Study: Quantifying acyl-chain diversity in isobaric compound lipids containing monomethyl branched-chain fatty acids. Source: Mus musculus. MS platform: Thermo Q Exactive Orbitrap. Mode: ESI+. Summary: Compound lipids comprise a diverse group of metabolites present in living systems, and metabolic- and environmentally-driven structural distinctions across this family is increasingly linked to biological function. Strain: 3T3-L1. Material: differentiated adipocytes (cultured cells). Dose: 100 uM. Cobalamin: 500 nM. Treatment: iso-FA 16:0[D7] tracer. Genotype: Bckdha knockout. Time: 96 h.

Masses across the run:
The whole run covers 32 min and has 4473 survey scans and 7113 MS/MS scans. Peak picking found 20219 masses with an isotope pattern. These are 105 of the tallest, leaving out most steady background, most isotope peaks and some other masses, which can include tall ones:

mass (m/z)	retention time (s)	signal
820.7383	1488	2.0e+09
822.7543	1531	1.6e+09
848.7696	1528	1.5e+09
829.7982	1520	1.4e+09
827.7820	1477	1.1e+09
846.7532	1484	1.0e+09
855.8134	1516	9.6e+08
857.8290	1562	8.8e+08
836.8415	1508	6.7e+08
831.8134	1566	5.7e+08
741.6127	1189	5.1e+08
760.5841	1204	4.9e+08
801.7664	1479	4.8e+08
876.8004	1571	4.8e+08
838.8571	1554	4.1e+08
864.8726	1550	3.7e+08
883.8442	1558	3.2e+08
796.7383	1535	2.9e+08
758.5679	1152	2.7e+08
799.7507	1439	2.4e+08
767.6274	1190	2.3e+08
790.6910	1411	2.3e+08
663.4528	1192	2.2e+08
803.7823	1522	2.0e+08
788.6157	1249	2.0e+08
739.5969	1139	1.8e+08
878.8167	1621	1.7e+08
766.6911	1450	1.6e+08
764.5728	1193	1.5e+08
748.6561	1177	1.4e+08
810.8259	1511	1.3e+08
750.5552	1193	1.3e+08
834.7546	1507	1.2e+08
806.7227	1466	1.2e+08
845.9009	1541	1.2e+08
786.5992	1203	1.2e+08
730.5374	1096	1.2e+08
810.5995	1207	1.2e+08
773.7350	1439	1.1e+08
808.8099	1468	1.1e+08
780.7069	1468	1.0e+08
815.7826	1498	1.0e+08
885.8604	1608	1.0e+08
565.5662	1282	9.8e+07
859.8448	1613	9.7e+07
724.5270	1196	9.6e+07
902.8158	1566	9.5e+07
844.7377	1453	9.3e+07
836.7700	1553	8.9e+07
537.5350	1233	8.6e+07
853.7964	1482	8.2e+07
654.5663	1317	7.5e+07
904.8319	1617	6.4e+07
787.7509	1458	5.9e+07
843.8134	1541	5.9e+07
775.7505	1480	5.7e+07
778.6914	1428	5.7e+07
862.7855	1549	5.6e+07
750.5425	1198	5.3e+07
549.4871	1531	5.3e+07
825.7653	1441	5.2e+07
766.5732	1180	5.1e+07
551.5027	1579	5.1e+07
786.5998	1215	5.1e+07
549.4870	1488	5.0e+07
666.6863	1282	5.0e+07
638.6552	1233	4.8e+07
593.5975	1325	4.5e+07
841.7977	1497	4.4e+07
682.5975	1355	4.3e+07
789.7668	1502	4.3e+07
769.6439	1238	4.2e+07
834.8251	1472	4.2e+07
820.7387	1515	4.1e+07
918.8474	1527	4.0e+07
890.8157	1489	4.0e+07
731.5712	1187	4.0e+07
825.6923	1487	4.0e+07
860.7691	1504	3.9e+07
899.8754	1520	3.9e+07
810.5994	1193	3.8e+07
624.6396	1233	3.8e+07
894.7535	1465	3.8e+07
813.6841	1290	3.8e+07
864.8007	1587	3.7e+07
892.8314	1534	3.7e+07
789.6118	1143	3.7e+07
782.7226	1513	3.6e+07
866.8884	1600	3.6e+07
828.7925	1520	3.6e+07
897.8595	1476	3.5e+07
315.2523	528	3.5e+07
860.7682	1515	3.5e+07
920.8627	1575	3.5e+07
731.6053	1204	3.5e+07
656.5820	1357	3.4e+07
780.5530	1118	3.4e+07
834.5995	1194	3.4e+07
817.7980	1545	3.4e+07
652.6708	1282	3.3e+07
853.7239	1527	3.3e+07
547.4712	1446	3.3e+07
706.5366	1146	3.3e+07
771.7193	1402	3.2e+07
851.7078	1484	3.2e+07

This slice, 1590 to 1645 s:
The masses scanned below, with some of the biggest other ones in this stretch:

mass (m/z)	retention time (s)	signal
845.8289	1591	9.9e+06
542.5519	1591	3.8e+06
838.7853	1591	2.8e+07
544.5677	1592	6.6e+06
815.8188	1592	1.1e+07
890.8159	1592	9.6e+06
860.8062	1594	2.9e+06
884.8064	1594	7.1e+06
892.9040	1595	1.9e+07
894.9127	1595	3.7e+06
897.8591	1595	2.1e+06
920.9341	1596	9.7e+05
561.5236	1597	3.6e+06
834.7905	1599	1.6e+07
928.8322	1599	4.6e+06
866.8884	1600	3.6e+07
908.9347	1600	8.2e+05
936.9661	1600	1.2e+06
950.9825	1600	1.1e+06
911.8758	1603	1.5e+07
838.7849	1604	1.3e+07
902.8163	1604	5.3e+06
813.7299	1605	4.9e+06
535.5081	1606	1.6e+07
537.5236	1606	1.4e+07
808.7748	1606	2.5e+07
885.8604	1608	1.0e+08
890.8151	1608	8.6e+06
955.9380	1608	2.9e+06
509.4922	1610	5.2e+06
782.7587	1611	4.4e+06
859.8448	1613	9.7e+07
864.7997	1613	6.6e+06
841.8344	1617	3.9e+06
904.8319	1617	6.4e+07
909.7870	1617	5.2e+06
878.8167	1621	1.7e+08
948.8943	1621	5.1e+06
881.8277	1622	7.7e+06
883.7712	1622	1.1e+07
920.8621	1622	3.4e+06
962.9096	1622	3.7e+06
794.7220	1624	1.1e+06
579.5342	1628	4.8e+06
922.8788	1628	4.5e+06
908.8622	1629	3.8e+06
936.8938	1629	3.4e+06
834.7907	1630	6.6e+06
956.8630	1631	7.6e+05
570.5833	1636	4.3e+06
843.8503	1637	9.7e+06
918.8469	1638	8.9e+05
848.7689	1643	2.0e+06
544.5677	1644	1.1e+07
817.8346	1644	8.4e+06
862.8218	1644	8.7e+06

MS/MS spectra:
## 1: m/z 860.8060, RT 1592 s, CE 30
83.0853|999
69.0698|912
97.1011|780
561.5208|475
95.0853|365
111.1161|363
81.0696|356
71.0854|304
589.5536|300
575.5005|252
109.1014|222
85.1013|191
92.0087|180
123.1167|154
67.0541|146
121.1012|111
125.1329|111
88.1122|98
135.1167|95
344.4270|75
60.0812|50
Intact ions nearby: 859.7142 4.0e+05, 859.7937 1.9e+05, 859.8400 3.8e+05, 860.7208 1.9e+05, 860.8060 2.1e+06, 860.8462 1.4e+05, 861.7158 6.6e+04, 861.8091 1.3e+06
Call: Ion C55H106NO5+, likely [M+NH4]+ of C55H102O5; structure open.
Peak formulas, by exact mass: m/z 67.0541 C5H7+; m/z 69.0698 C5H9+; m/z 71.0854 C5H11+; m/z 81.0696 C6H9+; m/z 83.0853 C6H11+; m/z 85.1013 C6H13+; m/z 95.0853 C7H11+; m/z 97.1011 C7H13+; m/z 109.1014 C8H13+; m/z 111.1161 C8H15+; m/z 121.1012 C9H13+; m/z 123.1167 C9H15+; m/z 125.1329 C9H17+; m/z 135.1167 C10H15+; m/z 561.5208 C37H69O3+; m/z 575.5005 C37H67O4+; m/z 589.5536 C39H73O3+

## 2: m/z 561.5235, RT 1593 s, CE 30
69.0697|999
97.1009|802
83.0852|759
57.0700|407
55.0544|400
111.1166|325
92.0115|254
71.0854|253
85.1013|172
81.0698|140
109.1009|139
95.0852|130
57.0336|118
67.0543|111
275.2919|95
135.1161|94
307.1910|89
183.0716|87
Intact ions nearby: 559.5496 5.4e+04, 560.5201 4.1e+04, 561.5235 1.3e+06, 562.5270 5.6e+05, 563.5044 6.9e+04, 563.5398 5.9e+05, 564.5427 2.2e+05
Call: Best ion formula, uncertain: C37H69O3+. Another ion of the same compound would help confirm this.
Peak formulas, by exact mass: m/z 55.0544 C4H7+; m/z 57.0336 C3H5O+; m/z 57.0700 C4H9+; m/z 67.0543 C5H7+; m/z 69.0697 C5H9+; m/z 71.0854 C5H11+; m/z 81.0698 C6H9+; m/z 83.0852 C6H11+; m/z 85.1013 C6H13+; m/z 95.0852 C7H11+; m/z 97.1009 C7H13+; m/z 109.1009 C8H13+; m/z 111.1166 C8H15+; m/z 135.1161 C10H15+

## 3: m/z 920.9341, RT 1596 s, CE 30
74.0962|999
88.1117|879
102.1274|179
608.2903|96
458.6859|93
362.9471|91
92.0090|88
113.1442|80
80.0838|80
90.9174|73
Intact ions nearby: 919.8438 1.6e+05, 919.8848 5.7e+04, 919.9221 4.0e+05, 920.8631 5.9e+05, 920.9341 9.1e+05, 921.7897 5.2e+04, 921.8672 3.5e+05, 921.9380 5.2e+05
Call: Small ions: 102.1274 C6H16N+, 88.1117 C5H14N+, 74.0962 C4H12N+.

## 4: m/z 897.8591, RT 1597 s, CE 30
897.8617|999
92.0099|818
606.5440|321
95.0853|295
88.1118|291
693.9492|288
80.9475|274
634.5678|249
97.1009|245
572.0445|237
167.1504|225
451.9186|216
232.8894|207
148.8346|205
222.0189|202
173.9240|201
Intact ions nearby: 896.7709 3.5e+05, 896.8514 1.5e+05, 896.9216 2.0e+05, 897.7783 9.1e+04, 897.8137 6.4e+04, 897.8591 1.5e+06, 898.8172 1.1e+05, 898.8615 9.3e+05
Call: Small ions: 97.1009 C7H13+, 95.0853 C7H11+, 88.1118 C5H14N+.

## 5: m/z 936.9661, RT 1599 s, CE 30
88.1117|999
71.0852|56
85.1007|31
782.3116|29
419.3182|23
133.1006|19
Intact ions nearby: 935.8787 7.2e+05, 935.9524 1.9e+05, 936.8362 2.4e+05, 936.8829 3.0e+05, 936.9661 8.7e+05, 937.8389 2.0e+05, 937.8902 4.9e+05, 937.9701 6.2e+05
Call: Small ions: 88.1117 C5H14N+, 71.0852 C5H11+.

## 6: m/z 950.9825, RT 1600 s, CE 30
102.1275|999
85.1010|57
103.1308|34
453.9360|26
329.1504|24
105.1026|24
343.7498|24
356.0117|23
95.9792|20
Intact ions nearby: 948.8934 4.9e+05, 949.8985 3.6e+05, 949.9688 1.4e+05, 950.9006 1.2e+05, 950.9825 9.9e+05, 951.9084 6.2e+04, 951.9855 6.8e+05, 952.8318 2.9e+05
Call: Small ions: 102.1275 C6H16N+, 85.1010 C6H13+.

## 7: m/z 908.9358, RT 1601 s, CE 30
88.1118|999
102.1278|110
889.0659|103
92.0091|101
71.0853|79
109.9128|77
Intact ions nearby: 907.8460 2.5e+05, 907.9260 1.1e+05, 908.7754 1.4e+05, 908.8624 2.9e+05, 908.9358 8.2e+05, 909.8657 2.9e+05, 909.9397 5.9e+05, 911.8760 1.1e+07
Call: Small ions: 102.1278 C6H16N+, 88.1118 C5H14N+, 71.0853 C5H11+.

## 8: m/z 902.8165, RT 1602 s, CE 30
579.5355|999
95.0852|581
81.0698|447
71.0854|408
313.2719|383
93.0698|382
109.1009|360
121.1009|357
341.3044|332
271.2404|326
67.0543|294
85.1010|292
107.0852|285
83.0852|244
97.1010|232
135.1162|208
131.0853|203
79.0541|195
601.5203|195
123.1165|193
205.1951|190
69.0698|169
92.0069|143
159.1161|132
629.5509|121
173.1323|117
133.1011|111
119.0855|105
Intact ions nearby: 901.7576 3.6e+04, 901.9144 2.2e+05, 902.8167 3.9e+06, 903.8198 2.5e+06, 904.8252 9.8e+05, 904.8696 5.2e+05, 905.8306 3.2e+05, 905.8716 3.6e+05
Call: Lipid: TG 54:3 (C57H104O6, [M+NH4]+).
Peak formulas, by exact mass: m/z 67.0543 C5H7+; m/z 69.0698 C5H9+; m/z 71.0854 C5H11+; m/z 79.0541 C6H7+; m/z 81.0698 C6H9+; m/z 83.0852 C6H11+; m/z 85.1010 C6H13+; m/z 93.0698 C7H9+; m/z 95.0852 C7H11+; m/z 97.1010 C7H13+; m/z 107.0852 C8H11+; m/z 109.1009 C8H13+; m/z 119.0855 C9H11+; m/z 121.1009 C9H13+; m/z 123.1165 C9H15+; m/z 131.0853 C10H11+; m/z 133.1011 C10H13+; m/z 135.1162 C10H15+; m/z 159.1161 C12H15+; m/z 173.1323 C13H17+; m/z 205.1951 C15H25+; m/z 271.2404 C20H31+; m/z 313.2719 C19H37O3+; m/z 341.3044 C21H41O3+; m/z 629.5509 C41H73O4+

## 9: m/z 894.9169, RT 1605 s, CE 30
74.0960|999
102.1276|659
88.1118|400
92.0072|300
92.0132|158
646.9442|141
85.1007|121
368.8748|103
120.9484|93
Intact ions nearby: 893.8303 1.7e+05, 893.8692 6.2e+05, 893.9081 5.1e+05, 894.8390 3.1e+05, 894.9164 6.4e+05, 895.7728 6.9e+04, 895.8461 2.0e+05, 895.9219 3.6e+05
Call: Small ions: 102.1276 C6H16N+, 88.1118 C5H14N+, 85.1007 C6H13+, 74.0960 C4H12N+.

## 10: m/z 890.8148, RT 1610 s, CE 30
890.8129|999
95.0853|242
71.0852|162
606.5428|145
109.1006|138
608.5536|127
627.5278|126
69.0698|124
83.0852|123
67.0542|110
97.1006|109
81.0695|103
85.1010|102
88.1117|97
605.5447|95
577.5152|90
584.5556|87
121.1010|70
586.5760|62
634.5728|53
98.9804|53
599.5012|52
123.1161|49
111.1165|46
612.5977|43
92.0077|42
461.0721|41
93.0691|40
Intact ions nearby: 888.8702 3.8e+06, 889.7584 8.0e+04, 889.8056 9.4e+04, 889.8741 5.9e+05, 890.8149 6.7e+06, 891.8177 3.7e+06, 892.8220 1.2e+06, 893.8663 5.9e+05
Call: Ion formula C56H108NO6+; adduct and structure open. Class: Glycerolipids.
Peak formulas, by exact mass: m/z 67.0542 C5H7+; m/z 69.0698 C5H9+; m/z 71.0852 C5H11+; m/z 81.0695 C6H9+; m/z 83.0852 C6H11+; m/z 85.1010 C6H13+; m/z 93.0691 C7H9+; m/z 95.0853 C7H11+; m/z 97.1006 C7H13+; m/z 109.1006 C8H13+; m/z 111.1165 C8H15+; m/z 121.1010 C9H13+; m/z 123.1161 C9H15+; m/z 586.5760 C36H76NO4+; m/z 606.5428 C38H72NO4+; m/z 890.8129 precursor

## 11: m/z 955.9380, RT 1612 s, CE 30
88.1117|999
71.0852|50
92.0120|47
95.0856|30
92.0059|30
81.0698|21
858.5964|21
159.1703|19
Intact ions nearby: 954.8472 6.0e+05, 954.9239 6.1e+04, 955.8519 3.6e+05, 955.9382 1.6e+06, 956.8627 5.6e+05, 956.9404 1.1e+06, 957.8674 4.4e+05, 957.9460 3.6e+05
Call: Small ions: 88.1117 C5H14N+, 71.0852 C5H11+.

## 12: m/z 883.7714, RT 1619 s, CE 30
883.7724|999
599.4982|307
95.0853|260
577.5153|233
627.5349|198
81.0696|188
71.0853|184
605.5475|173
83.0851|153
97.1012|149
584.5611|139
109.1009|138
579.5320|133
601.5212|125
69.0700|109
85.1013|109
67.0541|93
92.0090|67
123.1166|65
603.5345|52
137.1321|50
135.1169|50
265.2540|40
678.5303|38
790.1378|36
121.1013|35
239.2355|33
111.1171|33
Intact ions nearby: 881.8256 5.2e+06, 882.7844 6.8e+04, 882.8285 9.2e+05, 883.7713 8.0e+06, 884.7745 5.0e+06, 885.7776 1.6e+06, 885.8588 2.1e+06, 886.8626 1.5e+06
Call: Ion C55H104NaO6+, likely [M+Na]+ of C55H104O6; structure open. Class: Glycerolipids.
Peak formulas, by exact mass: m/z 67.0541 C5H7+; m/z 69.0700 C5H9+; m/z 71.0853 C5H11+; m/z 81.0696 C6H9+; m/z 83.0851 C6H11+; m/z 85.1013 C6H13+; m/z 95.0853 C7H11+; m/z 97.1012 C7H13+; m/z 109.1009 C8H13+; m/z 111.1171 C8H15+; m/z 121.1013 C9H13+; m/z 123.1166 C9H15+; m/z 135.1169 C10H15+; m/z 137.1321 C10H17+; m/z 239.2355 C16H31O+; m/z 577.5153 C35H70NaO4+; m/z 599.4982 C37H68NaO4+; m/z 603.5345 C39H71O4+; m/z 883.7724 precursor

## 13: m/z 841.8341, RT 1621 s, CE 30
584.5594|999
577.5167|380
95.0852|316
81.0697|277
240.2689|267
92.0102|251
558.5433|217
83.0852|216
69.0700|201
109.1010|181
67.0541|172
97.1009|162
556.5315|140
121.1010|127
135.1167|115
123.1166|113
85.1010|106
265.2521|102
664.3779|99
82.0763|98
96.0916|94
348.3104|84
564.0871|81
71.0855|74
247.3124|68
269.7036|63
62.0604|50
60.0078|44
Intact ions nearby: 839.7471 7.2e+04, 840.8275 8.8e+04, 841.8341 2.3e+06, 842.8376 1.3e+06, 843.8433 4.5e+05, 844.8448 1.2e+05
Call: Small ions: 135.1167 C10H15+, 123.1166 C9H15+, 121.1010 C9H13+, 109.1010 C8H13+, 97.1009 C7H13+, 95.0852 C7H11+, 85.1010 C6H13+, 83.0852 C6H11+, 81.0697 C6H9+, 71.0855 C5H11+, 69.0700 C5H9+, 67.0541 C5H7+, 62.0604 C2H8NO+.

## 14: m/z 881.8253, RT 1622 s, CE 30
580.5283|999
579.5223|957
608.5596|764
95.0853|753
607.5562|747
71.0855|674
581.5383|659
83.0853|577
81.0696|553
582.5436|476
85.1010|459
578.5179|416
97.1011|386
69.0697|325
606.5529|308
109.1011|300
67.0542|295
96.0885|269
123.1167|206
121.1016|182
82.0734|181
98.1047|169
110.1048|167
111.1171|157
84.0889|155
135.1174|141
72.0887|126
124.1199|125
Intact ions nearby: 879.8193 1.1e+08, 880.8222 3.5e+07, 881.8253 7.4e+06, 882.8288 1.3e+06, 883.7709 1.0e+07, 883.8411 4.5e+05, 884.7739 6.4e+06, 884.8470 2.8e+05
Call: Ion formula C54H109N2O6+; adduct and structure open. Another ion of the same compound would help confirm this.
Peak formulas, by exact mass: m/z 67.0542 C5H7+; m/z 69.0697 C5H9+; m/z 71.0855 C5H11+; m/z 81.0696 C6H9+; m/z 83.0853 C6H11+; m/z 85.1010 C6H13+; m/z 95.0853 C7H11+; m/z 97.1011 C7H13+; m/z 109.1011 C8H13+; m/z 111.1171 C8H15+; m/z 121.1016 C9H13+; m/z 123.1167 C9H15+; m/z 135.1174 C10H15+; m/z 580.5283 C36H70NO4+; m/z 582.5436 C36H72NO4+; m/z 608.5596 C38H74NO4+

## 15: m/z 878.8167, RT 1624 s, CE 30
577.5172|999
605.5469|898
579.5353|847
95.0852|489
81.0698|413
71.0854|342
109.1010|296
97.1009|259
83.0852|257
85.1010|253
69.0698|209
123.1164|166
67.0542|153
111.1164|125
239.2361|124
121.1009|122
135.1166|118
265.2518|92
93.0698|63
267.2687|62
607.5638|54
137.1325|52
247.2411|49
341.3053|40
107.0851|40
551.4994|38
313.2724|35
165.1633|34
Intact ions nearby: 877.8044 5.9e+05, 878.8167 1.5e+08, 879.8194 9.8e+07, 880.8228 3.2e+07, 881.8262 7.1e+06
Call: Appears at about the same time as scan 12, and the two masses fit one molecule, C55H104O6, as [M+Na]+ there and [M+NH4]+ here. [M+NH4]+ of TG 52:1, C55H104O6 (rule-based lipid annotation).
Peak formulas, by exact mass: m/z 67.0542 C5H7+; m/z 69.0698 C5H9+; m/z 71.0854 C5H11+; m/z 81.0698 C6H9+; m/z 83.0852 C6H11+; m/z 85.1010 C6H13+; m/z 93.0698 C7H9+; m/z 95.0852 C7H11+; m/z 97.1009 C7H13+; m/z 109.1010 C8H13+; m/z 111.1164 C8H15+; m/z 121.1009 C9H13+; m/z 123.1164 C9H15+; m/z 135.1166 C10H15+; m/z 137.1325 C10H17+; m/z 239.2361 C16H31O+; m/z 247.2411 C18H31+; m/z 265.2518 C18H33O+; m/z 341.3053 C21H41O3+; m/z 577.5172 C37H69O4+; m/z 605.5469 C39H73O4+; m/z 607.5638 C39H75O4+

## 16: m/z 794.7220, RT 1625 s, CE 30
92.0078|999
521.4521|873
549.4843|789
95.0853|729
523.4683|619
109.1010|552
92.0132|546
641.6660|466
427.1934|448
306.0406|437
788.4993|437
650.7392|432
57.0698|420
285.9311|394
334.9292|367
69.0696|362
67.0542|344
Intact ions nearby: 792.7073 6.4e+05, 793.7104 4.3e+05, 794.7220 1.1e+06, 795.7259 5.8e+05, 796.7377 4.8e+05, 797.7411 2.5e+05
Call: Best ion formula, uncertain: C49H96NO6+.

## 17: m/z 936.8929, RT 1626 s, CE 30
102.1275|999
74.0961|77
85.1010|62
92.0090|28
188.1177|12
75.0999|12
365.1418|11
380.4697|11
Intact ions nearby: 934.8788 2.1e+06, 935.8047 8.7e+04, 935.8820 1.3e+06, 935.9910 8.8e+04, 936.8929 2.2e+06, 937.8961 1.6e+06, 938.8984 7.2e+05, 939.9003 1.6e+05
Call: Ion formula C59H118NO6+; adduct and structure open.
Peak formulas, by exact mass: m/z 85.1010 C6H13+

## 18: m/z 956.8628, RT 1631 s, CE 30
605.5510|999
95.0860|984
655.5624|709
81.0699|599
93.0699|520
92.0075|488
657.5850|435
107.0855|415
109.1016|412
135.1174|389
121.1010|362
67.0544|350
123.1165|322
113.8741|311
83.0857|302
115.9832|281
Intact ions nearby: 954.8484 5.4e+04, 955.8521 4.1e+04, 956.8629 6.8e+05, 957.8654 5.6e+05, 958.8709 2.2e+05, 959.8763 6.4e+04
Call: Ion formula C61H114NO6+; adduct and structure open. Class: Glycerolipids.
Peak formulas, by exact mass: m/z 67.0544 C5H7+; m/z 81.0699 C6H9+; m/z 83.0857 C6H11+; m/z 93.0699 C7H9+; m/z 95.0860 C7H11+; m/z 107.0855 C8H11+; m/z 109.1016 C8H13+; m/z 121.1010 C9H13+; m/z 123.1165 C9H15+; m/z 135.1174 C10H15+; m/z 655.5624 C43H75O4+

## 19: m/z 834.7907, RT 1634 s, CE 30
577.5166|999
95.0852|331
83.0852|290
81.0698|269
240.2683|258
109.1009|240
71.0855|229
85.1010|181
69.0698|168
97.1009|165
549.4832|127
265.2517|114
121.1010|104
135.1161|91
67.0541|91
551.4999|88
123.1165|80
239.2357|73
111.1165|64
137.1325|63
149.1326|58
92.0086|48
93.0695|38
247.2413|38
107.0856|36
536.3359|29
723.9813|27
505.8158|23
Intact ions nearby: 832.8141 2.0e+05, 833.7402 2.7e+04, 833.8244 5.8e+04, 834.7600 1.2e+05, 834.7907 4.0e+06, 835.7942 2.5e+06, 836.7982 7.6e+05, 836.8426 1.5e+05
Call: Ion formula C53H104NO5+; adduct and structure open.
Peak formulas, by exact mass: m/z 67.0541 C5H7+; m/z 69.0698 C5H9+; m/z 71.0855 C5H11+; m/z 81.0698 C6H9+; m/z 83.0852 C6H11+; m/z 85.1010 C6H13+; m/z 95.0852 C7H11+; m/z 97.1009 C7H13+; m/z 109.1009 C8H13+; m/z 111.1165 C8H15+; m/z 121.1010 C9H13+; m/z 123.1165 C9H15+; m/z 135.1161 C10H15+; m/z 137.1325 C10H17+; m/z 149.1326 C11H17+; m/z 239.2357 C16H31O+; m/z 240.2683 C16H34N+; m/z 265.2517 C18H33O+; m/z 551.4999 C35H67O4+; m/z 577.5166 C37H69O4+

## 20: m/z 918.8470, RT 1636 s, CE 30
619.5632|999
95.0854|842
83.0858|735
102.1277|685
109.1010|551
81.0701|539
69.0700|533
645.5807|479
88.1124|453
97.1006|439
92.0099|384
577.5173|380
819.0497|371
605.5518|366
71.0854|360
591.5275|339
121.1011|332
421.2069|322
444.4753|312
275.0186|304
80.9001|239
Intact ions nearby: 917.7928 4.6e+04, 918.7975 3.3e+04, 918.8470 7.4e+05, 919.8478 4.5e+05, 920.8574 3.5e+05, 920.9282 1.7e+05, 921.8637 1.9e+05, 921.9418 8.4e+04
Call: Ion formula C58H112NO6+; adduct and structure open. Class: Glycerolipids.
Peak formulas, by exact mass: m/z 69.0700 C5H9+; m/z 71.0854 C5H11+; m/z 81.0701 C6H9+; m/z 83.0858 C6H11+; m/z 95.0854 C7H11+; m/z 97.1006 C7H13+; m/z 109.1010 C8H13+; m/z 121.1011 C9H13+; m/z 577.5173 C37H69O4+; m/z 619.5632 C40H75O4+; m/z 645.5807 C42H77O4+

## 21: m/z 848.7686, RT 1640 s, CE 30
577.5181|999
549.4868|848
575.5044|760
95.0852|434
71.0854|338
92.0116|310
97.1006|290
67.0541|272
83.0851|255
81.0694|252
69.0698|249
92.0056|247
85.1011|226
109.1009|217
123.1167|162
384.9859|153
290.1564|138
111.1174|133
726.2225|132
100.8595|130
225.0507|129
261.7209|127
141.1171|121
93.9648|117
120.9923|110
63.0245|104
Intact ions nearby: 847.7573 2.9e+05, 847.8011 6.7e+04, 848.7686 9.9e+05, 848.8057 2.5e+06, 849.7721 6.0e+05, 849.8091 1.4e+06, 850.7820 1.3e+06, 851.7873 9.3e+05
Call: Ion C53H102NO6+, likely [M+NH4]+ of C53H98O6; structure open. Class: Glycerolipids.
Peak formulas, by exact mass: m/z 67.0541 C5H7+; m/z 69.0698 C5H9+; m/z 71.0854 C5H11+; m/z 81.0694 C6H9+; m/z 83.0851 C6H11+; m/z 85.1011 C6H13+; m/z 95.0852 C7H11+; m/z 97.1006 C7H13+; m/z 109.1009 C8H13+; m/z 111.1174 C8H15+; m/z 123.1167 C9H15+; m/z 549.4868 C35H65O4+; m/z 577.5181 C37H69O4+

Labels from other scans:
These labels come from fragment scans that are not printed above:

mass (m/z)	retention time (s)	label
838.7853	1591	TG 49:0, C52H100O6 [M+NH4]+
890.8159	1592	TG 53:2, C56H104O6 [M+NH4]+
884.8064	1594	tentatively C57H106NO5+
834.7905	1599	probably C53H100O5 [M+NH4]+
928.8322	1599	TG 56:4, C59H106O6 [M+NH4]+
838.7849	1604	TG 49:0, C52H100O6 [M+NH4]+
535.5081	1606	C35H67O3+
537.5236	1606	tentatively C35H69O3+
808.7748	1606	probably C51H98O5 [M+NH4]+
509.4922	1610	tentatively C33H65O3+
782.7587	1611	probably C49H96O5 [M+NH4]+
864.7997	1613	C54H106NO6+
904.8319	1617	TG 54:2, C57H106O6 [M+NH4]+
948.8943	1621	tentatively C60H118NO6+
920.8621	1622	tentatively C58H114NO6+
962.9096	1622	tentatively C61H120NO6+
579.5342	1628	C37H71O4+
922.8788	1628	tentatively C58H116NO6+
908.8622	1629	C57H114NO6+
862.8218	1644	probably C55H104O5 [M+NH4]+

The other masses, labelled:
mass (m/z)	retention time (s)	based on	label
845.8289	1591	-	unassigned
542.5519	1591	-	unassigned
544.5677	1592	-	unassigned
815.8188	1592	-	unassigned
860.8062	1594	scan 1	probably C55H102O5 [M+NH4]+
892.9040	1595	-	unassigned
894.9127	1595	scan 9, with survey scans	probably an isotope peak of 892.9040
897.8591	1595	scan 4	unassigned
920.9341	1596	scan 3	unassigned
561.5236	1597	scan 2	tentatively C37H69O3+
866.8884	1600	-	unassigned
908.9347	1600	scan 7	unassigned
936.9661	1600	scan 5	unassigned
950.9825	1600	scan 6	unassigned
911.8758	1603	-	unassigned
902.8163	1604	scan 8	TG 54:3, C57H104O6 [M+NH4]+
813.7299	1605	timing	probably [M+Na]+ of the molecule that gives 808.7748 (C51H98O5)
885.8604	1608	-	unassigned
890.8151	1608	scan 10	C56H108NO6+
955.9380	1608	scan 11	unassigned
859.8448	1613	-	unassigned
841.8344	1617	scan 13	unassigned
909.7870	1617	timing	probably [M+Na]+ of the molecule that gives 904.8319 (TG 54:2)
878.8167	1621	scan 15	TG 52:1, C55H104O6 [M+NH4]+
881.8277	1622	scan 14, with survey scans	probably an isotope peak of 878.8167, and not the ion that its scan alone suggests
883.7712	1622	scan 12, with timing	probably [M+Na]+ of the molecule that gives 878.8167 (TG 52:1)
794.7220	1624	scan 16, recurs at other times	tentatively C49H96NO6+ (perhaps background, or a peak's tail)
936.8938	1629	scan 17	C59H118NO6+
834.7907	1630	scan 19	C53H104NO5+
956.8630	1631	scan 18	C61H114NO6+
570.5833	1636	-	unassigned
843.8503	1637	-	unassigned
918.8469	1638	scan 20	C58H112NO6+
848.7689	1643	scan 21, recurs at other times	probably C53H98O6 [M+NH4]+ (perhaps background, or a peak's tail)
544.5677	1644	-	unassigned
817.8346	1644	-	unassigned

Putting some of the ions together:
- At 1606 s, 2 masses probably come from one molecule, C51H98O5: 808.7748 [M+NH4]+ and 813.7299 [M+Na]+.
- At 1617 s, 2 masses probably come from one molecule, TG 54:2 (C57H106O6): 904.8319 [M+NH4]+ and 909.7870 [M+Na]+.
- At 1621 s, 2 masses probably come from one molecule, TG 52:1 (C55H104O6): 878.8167 [M+NH4]+ and 883.7712 [M+Na]+.